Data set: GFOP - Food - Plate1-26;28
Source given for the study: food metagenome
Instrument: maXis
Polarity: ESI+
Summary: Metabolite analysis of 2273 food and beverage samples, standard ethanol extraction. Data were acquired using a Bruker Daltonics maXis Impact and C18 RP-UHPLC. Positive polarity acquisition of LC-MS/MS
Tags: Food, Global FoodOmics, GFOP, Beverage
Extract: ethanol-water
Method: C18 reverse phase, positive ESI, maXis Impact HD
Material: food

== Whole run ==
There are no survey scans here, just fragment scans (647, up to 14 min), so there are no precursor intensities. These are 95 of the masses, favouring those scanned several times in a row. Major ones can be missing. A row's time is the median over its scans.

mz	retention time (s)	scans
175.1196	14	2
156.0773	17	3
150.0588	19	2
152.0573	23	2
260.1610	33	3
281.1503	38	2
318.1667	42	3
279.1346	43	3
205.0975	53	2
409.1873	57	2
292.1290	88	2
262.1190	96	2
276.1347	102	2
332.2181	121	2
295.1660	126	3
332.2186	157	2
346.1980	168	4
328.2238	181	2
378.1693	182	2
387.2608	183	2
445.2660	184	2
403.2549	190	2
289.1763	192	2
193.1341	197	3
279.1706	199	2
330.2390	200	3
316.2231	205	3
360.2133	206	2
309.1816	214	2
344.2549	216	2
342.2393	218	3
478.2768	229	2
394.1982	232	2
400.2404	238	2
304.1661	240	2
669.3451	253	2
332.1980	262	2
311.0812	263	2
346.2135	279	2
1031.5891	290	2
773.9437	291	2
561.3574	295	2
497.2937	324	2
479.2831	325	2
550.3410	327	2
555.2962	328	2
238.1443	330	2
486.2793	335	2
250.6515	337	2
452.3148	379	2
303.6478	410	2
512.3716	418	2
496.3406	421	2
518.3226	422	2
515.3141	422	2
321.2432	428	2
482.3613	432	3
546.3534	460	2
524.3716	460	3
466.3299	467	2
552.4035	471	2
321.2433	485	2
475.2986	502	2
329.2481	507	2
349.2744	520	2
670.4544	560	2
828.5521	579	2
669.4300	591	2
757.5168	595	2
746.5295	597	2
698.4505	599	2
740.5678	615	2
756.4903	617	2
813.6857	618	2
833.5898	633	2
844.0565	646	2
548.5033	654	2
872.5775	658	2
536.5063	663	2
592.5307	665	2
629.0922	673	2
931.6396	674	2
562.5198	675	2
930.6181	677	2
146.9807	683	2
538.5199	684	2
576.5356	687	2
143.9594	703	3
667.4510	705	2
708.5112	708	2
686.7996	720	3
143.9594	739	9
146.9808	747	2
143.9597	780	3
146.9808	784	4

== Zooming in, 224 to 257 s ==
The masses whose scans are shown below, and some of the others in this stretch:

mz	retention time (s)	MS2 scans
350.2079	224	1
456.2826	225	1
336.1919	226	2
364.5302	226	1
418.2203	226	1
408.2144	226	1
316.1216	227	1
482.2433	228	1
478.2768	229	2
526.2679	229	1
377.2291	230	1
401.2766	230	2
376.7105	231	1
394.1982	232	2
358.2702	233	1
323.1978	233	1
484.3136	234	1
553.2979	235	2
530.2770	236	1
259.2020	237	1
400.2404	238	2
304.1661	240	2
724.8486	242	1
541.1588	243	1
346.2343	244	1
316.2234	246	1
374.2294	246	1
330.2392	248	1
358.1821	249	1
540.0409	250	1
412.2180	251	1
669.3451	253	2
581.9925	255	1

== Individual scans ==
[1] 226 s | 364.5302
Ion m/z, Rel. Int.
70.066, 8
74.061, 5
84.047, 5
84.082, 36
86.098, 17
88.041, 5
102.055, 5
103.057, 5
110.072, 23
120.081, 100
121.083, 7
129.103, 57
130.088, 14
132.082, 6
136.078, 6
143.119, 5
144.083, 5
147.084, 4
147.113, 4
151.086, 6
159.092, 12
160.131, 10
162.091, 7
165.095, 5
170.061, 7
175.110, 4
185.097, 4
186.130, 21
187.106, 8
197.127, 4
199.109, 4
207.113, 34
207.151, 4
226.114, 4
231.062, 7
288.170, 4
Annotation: Fragments with one fitting formula: 159.092 C10H11N2+, 143.119 C7H15N2O+, 132.082 C9H10N+, 129.103 C6H13N2O+, 120.081 C8H10N+, 110.072 C5H8N3+, 84.082 C5H10N+. No formula scored well. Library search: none.

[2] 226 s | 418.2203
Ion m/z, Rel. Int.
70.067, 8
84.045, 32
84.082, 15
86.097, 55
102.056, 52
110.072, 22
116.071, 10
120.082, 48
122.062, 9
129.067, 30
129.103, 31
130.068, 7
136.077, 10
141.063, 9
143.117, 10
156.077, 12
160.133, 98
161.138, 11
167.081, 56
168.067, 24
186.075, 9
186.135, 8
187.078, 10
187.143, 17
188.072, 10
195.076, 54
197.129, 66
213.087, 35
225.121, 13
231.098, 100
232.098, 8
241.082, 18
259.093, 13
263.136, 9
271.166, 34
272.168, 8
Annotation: Fragments with one fitting formula: 156.077 C6H10N3O2+, 136.077 C8H10NO+, 129.103 C6H13N2O+, 120.082 C8H10N+, 116.071 C5H10NO2+, 86.097 C5H12N+, 84.045 C4H6NO+. No formula scored well. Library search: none.

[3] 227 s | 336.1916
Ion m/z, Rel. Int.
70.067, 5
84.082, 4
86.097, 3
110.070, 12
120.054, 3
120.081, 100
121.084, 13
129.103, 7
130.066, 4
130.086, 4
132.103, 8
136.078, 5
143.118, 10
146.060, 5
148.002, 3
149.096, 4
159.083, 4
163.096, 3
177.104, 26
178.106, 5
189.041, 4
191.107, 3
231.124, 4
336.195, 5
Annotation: Ion C17H26N3O4+, likely [M+H]+ of C17H25N3O4; structure open. This scan alone may not settle the call.
Peaks: 336.195 C17H26N3O4+ precursor; 177.104 C10H13N2O+ (loss of C7H13NO3); 149.096 C10H13O+ (loss of C7H13N3O3); 146.060 C9H8NO+ (loss of C8H18N2O3); 143.118 C7H15N2O+ (loss of C10H11NO3); 132.103 C6H14NO2+; 130.086 C6H12NO2+; 130.066 C9H8N+; 129.103 C6H13N2O+; 120.081 C8H10N+
Chance of each structure for C17H25N3O4 [M+H]+: Gly-Leu-Phe, CC(C)CC(NC(=O)CN)C(=O)NC(Cc1ccccc1)C(=O)O 0.21; not listed 0.79

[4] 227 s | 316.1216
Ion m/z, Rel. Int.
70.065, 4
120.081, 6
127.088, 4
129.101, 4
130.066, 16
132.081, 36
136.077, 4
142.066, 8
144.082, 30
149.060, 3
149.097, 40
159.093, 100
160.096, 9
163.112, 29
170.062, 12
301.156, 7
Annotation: Best ion formula, uncertain: C17H19ClN3O+.
Peaks: 170.062 C8H11ClN2+•; 163.112 C11H15O+ (loss of C6H4ClN3); 159.093 C10H11N2+ (loss of C7H8ClNO); 149.097 C10H13O+ (loss of C7H6ClN3); 144.082 C10H10N+ (loss of C7H9ClN2O); 142.066 C10H8N+ (loss of C7H11ClN2O); 132.081 C9H10N+ (loss of C8H9ClN2O); 130.066 C9H8N+ (loss of C8H11ClN2O); 120.081 C8H10N+ (loss of C9H9ClN2O); 70.065 C4H8N+

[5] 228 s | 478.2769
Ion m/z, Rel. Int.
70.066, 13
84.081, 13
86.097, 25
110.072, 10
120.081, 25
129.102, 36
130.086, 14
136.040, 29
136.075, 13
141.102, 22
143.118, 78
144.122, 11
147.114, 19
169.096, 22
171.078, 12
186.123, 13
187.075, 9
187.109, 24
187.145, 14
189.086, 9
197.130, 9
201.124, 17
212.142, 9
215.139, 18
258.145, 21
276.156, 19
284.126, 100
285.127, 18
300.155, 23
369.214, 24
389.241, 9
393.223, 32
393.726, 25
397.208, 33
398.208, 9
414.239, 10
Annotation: Best ion formula, uncertain: C21H40N3O9+. The call may need more than this one scan.
Peaks: 393.223 C17H33N2O8+ (loss of C4H7NO); 369.214 C16H33O9+ (loss of C5H7N3); 300.155 C13H22N3O5+ (loss of C8H18O4); 284.126 C14H20O6+•; 276.156 C11H22N3O5+; 258.145 C11H20N3O4+; 215.139 C10H19N2O3+; 201.124 C9H17N2O3+; 197.130 C10H17N2O2+; 187.145 C9H19N2O2+; 187.109 C8H15N2O3+; 187.075 C12H11O2+; 186.123 C8H16N3O2+; 143.118 C7H15N2O+; 136.075 C8H10NO+; 136.040 C7H6NO2+; 130.086 C6H12NO2+; 129.102 C6H13N2O+; 120.081 C8H10N+; 110.072 C5H8N3+; 86.097 C5H12N+; 84.081 C5H10N+; 70.066 C4H8N+

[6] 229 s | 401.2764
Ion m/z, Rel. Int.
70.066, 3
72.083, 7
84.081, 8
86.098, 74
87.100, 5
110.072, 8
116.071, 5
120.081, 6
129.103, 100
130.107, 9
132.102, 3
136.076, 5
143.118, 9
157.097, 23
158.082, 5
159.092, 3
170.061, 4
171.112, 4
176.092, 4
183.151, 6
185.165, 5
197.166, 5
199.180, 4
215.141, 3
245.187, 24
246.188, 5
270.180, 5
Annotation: Ion C19H37N4O5+, likely [M+H]+ of C19H36N4O5; structure open.
Peaks: 245.187 C12H25N2O3+ (loss of C7H12N2O2); 197.166 C11H21N2O+; 185.165 C10H21N2O+; 183.151 C10H19N2O+; 158.082 C7H12NO3+; 157.097 C7H13N2O2+; 143.118 C7H15N2O+; 136.076 C8H10NO+; 129.103 C6H13N2O+; 120.081 C8H10N+; 116.071 C5H10NO2+; 110.072 C5H8N3+; 84.081 C5H10N+

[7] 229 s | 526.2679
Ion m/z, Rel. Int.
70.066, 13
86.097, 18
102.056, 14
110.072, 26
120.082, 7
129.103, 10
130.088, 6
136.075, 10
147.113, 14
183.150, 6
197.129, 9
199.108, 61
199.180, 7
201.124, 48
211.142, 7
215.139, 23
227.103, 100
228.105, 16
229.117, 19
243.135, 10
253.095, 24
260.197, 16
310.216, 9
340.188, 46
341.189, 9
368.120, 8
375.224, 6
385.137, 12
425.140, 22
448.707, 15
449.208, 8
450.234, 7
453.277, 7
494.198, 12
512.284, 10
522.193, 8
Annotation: Fragments with one fitting formula: 147.113 C6H15N2O2+, 129.103 C6H13N2O+, 120.082 C8H10N+, 102.056 C4H8NO2+, 86.097 C5H12N+, 70.066 C4H8N+. No formula scored well. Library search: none.

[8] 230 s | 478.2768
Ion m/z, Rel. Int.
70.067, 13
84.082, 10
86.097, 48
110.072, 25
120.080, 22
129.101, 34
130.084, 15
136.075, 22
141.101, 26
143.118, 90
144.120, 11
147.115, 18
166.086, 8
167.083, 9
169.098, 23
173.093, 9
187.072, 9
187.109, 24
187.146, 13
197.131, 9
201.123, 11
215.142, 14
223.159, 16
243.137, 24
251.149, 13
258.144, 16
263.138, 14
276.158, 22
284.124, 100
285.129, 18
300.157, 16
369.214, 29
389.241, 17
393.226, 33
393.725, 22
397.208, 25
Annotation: Fragments with one fitting formula: 120.080 C8H10N+, 86.097 C5H12N+. No formula scored well. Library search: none.

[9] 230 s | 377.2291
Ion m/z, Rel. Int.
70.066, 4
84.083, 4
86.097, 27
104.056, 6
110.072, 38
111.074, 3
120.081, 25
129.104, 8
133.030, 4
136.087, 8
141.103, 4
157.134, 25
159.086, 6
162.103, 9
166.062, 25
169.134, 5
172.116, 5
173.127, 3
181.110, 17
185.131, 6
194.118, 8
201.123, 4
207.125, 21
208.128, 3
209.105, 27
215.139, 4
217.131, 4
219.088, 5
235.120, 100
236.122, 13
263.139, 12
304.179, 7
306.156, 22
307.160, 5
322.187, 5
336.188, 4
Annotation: Fragments with one fitting formula: 162.103 C9H12N3+, 136.087 C7H10N3+, 120.081 C8H10N+, 110.072 C5H8N3+, 86.097 C5H12N+. No formula scored well. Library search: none.

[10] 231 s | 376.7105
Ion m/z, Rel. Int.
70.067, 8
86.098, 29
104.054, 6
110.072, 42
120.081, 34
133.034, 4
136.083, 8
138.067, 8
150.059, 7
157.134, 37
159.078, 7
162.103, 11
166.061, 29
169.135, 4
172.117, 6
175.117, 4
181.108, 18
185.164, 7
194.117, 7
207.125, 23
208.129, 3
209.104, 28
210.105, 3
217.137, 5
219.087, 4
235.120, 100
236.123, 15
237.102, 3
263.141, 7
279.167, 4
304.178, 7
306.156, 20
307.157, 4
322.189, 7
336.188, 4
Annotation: Fragments with one fitting formula: 166.061 C7H8N3O2+, 162.103 C9H12N3+, 157.134 C8H17N2O+, 120.081 C8H10N+. No formula scored well. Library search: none.

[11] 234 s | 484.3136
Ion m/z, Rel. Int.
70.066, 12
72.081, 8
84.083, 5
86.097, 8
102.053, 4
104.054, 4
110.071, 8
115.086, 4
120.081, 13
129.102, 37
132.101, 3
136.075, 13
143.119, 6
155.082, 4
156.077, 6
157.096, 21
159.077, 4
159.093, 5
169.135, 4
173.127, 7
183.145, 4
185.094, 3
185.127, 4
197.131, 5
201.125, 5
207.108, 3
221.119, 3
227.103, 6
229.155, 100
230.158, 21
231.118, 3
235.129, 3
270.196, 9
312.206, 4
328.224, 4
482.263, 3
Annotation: Best ion formula, uncertain: C23H42N5O6+. The call may need more than this one scan.
Peaks: 328.224 C16H30N3O4+ (loss of C7H12N2O2); 229.155 C11H21N2O3+; 227.103 C10H15N2O4+; 201.125 C9H17N2O3+; 159.093 C10H11N2+; 159.077 C6H11N2O3+; 156.077 C6H10N3O2+; 143.119 C7H15N2O+; 136.075 C8H10NO+; 129.102 C6H13N2O+; 120.081 C8H10N+; 110.071 C5H8N3+; 86.097 C5H12N+; 72.081 C4H10N+; 70.066 C4H8N+

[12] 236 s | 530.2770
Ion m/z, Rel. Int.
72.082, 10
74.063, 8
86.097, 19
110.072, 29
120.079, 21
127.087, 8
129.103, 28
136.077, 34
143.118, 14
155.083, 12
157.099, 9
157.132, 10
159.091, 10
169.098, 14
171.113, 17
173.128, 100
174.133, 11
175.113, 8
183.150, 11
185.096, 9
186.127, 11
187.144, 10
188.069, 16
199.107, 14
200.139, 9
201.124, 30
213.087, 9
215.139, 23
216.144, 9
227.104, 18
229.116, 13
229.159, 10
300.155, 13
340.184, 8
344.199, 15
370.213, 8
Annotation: Fragments with one fitting formula: 171.113 C8H15N2O2+, 136.077 C8H10NO+, 129.103 C6H13N2O+, 86.097 C5H12N+. No formula scored well. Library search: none.

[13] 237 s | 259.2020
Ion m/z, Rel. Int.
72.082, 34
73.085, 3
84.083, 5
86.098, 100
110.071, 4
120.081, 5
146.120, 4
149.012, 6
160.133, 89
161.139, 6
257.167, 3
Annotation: The ion is C13H27N2O3+. This scan alone may not settle the call.

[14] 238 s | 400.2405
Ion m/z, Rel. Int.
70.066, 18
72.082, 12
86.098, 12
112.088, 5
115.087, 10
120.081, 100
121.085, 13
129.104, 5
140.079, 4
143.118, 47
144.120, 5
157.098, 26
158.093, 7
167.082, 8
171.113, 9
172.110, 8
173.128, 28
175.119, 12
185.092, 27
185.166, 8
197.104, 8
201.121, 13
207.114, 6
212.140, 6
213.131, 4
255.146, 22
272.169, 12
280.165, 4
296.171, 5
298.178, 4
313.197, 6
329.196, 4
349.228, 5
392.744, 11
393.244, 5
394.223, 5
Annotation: Fragments with one fitting formula: 167.082 C8H11N2O2+, 158.093 C6H12N3O2+, 157.098 C7H13N2O2+, 120.081 C8H10N+, 115.087 C5H11N2O+, 72.082 C4H10N+. No formula scored well. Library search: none.

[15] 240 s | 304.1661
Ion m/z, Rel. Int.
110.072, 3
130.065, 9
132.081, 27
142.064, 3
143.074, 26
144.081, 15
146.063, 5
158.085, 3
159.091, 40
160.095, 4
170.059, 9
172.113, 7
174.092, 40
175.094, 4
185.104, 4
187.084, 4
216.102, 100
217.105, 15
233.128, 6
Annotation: Ion C16H22N3O3+, likely [M+H]+ of C16H21N3O3; structure open. Likely class: Carboxylic acids and derivatives.
Peaks: 233.128 C13H17N2O2+ (loss of C3H5NO); 216.102 C13H14NO2+ (loss of C3H8N2O); 174.092 C11H12NO+ (loss of C5H10N2O2); 172.113 C12H14N+ (loss of C4H8N2O3); 159.091 C10H11N2+ (loss of C6H11NO3); 144.081 C10H10N+ (loss of C6H12N2O3); 143.074 C10H9N+•; 132.081 C9H10N+ (loss of C7H12N2O3); 130.065 C9H8N+ (loss of C7H14N2O3)
Chance of each structure for C16H21N3O3 [M+H]+: CCOC(=O)C(Cc1c[nH]c2ccccc12)NC(=O)C(C)N 0.36; not listed 0.64

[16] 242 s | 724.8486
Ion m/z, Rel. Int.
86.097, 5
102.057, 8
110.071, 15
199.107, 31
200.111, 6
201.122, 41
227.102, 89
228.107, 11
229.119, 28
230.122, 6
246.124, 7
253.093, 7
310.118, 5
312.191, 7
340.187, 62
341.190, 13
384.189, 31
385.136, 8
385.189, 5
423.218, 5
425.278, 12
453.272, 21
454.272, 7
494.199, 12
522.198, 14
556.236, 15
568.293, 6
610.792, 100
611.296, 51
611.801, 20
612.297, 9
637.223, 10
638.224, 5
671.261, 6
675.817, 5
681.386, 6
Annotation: Fragments with one fitting formula: 110.071 C5H8N3+, 86.097 C5H12N+. No formula scored well. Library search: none.

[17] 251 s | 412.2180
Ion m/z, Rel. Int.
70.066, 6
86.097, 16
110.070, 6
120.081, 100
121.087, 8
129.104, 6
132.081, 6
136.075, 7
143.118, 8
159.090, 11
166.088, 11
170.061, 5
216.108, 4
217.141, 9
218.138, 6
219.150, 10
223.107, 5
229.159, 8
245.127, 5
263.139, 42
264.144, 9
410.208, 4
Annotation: Fragments with one fitting formula: 132.081 C9H10N+, 120.081 C8H10N+, 86.097 C5H12N+. No formula scored well. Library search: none.

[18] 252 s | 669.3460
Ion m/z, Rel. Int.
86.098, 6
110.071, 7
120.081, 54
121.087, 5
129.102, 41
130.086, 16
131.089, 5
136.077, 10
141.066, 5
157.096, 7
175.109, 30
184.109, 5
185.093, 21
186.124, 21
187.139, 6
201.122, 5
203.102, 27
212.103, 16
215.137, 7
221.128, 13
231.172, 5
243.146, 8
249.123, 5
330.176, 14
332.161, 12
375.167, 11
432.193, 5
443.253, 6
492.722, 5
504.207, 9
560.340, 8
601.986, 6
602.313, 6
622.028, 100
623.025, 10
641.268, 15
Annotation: Fragments with one fitting formula: 141.066 C6H9N2O2+, 120.081 C8H10N+, 110.071 C5H8N3+. No formula scored well. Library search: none.

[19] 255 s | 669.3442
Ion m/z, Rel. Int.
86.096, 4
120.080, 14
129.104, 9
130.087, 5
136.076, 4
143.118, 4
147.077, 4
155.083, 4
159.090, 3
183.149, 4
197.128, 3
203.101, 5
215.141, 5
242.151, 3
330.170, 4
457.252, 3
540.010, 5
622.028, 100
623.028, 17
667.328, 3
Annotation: Best ion formula, uncertain: C28H50N6NaO11+. Another ion of the same compound would help confirm this. Some main peaks are unassigned, so the spectrum may be mixed.

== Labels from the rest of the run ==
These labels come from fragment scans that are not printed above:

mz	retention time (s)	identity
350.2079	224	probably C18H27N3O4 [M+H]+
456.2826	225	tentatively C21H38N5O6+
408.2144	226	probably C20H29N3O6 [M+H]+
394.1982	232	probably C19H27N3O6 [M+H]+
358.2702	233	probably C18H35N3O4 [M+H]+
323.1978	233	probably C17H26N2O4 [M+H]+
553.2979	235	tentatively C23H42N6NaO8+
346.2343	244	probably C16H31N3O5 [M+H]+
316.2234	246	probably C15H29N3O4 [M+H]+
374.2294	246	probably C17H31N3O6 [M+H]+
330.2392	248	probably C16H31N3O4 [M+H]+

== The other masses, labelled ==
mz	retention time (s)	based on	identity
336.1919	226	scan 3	probably C17H25N3O4 [M+H]+
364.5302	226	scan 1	unknown
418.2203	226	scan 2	unknown
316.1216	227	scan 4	tentatively C17H19ClN3O+
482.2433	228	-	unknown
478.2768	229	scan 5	tentatively C21H40N3O9+
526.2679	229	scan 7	unknown
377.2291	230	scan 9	unknown
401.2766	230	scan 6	probably C19H36N4O5 [M+H]+
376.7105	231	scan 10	unknown
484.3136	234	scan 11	tentatively C23H42N5O6+
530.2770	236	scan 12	unknown
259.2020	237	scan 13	probably C13H27N2O3+
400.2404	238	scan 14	unknown
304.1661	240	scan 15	probably C16H21N3O3 [M+H]+
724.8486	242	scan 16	unknown
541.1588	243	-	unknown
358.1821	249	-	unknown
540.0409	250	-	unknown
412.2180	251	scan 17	unknown
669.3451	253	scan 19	tentatively C28H50N6NaO11+ (the spectrum may be mixed)
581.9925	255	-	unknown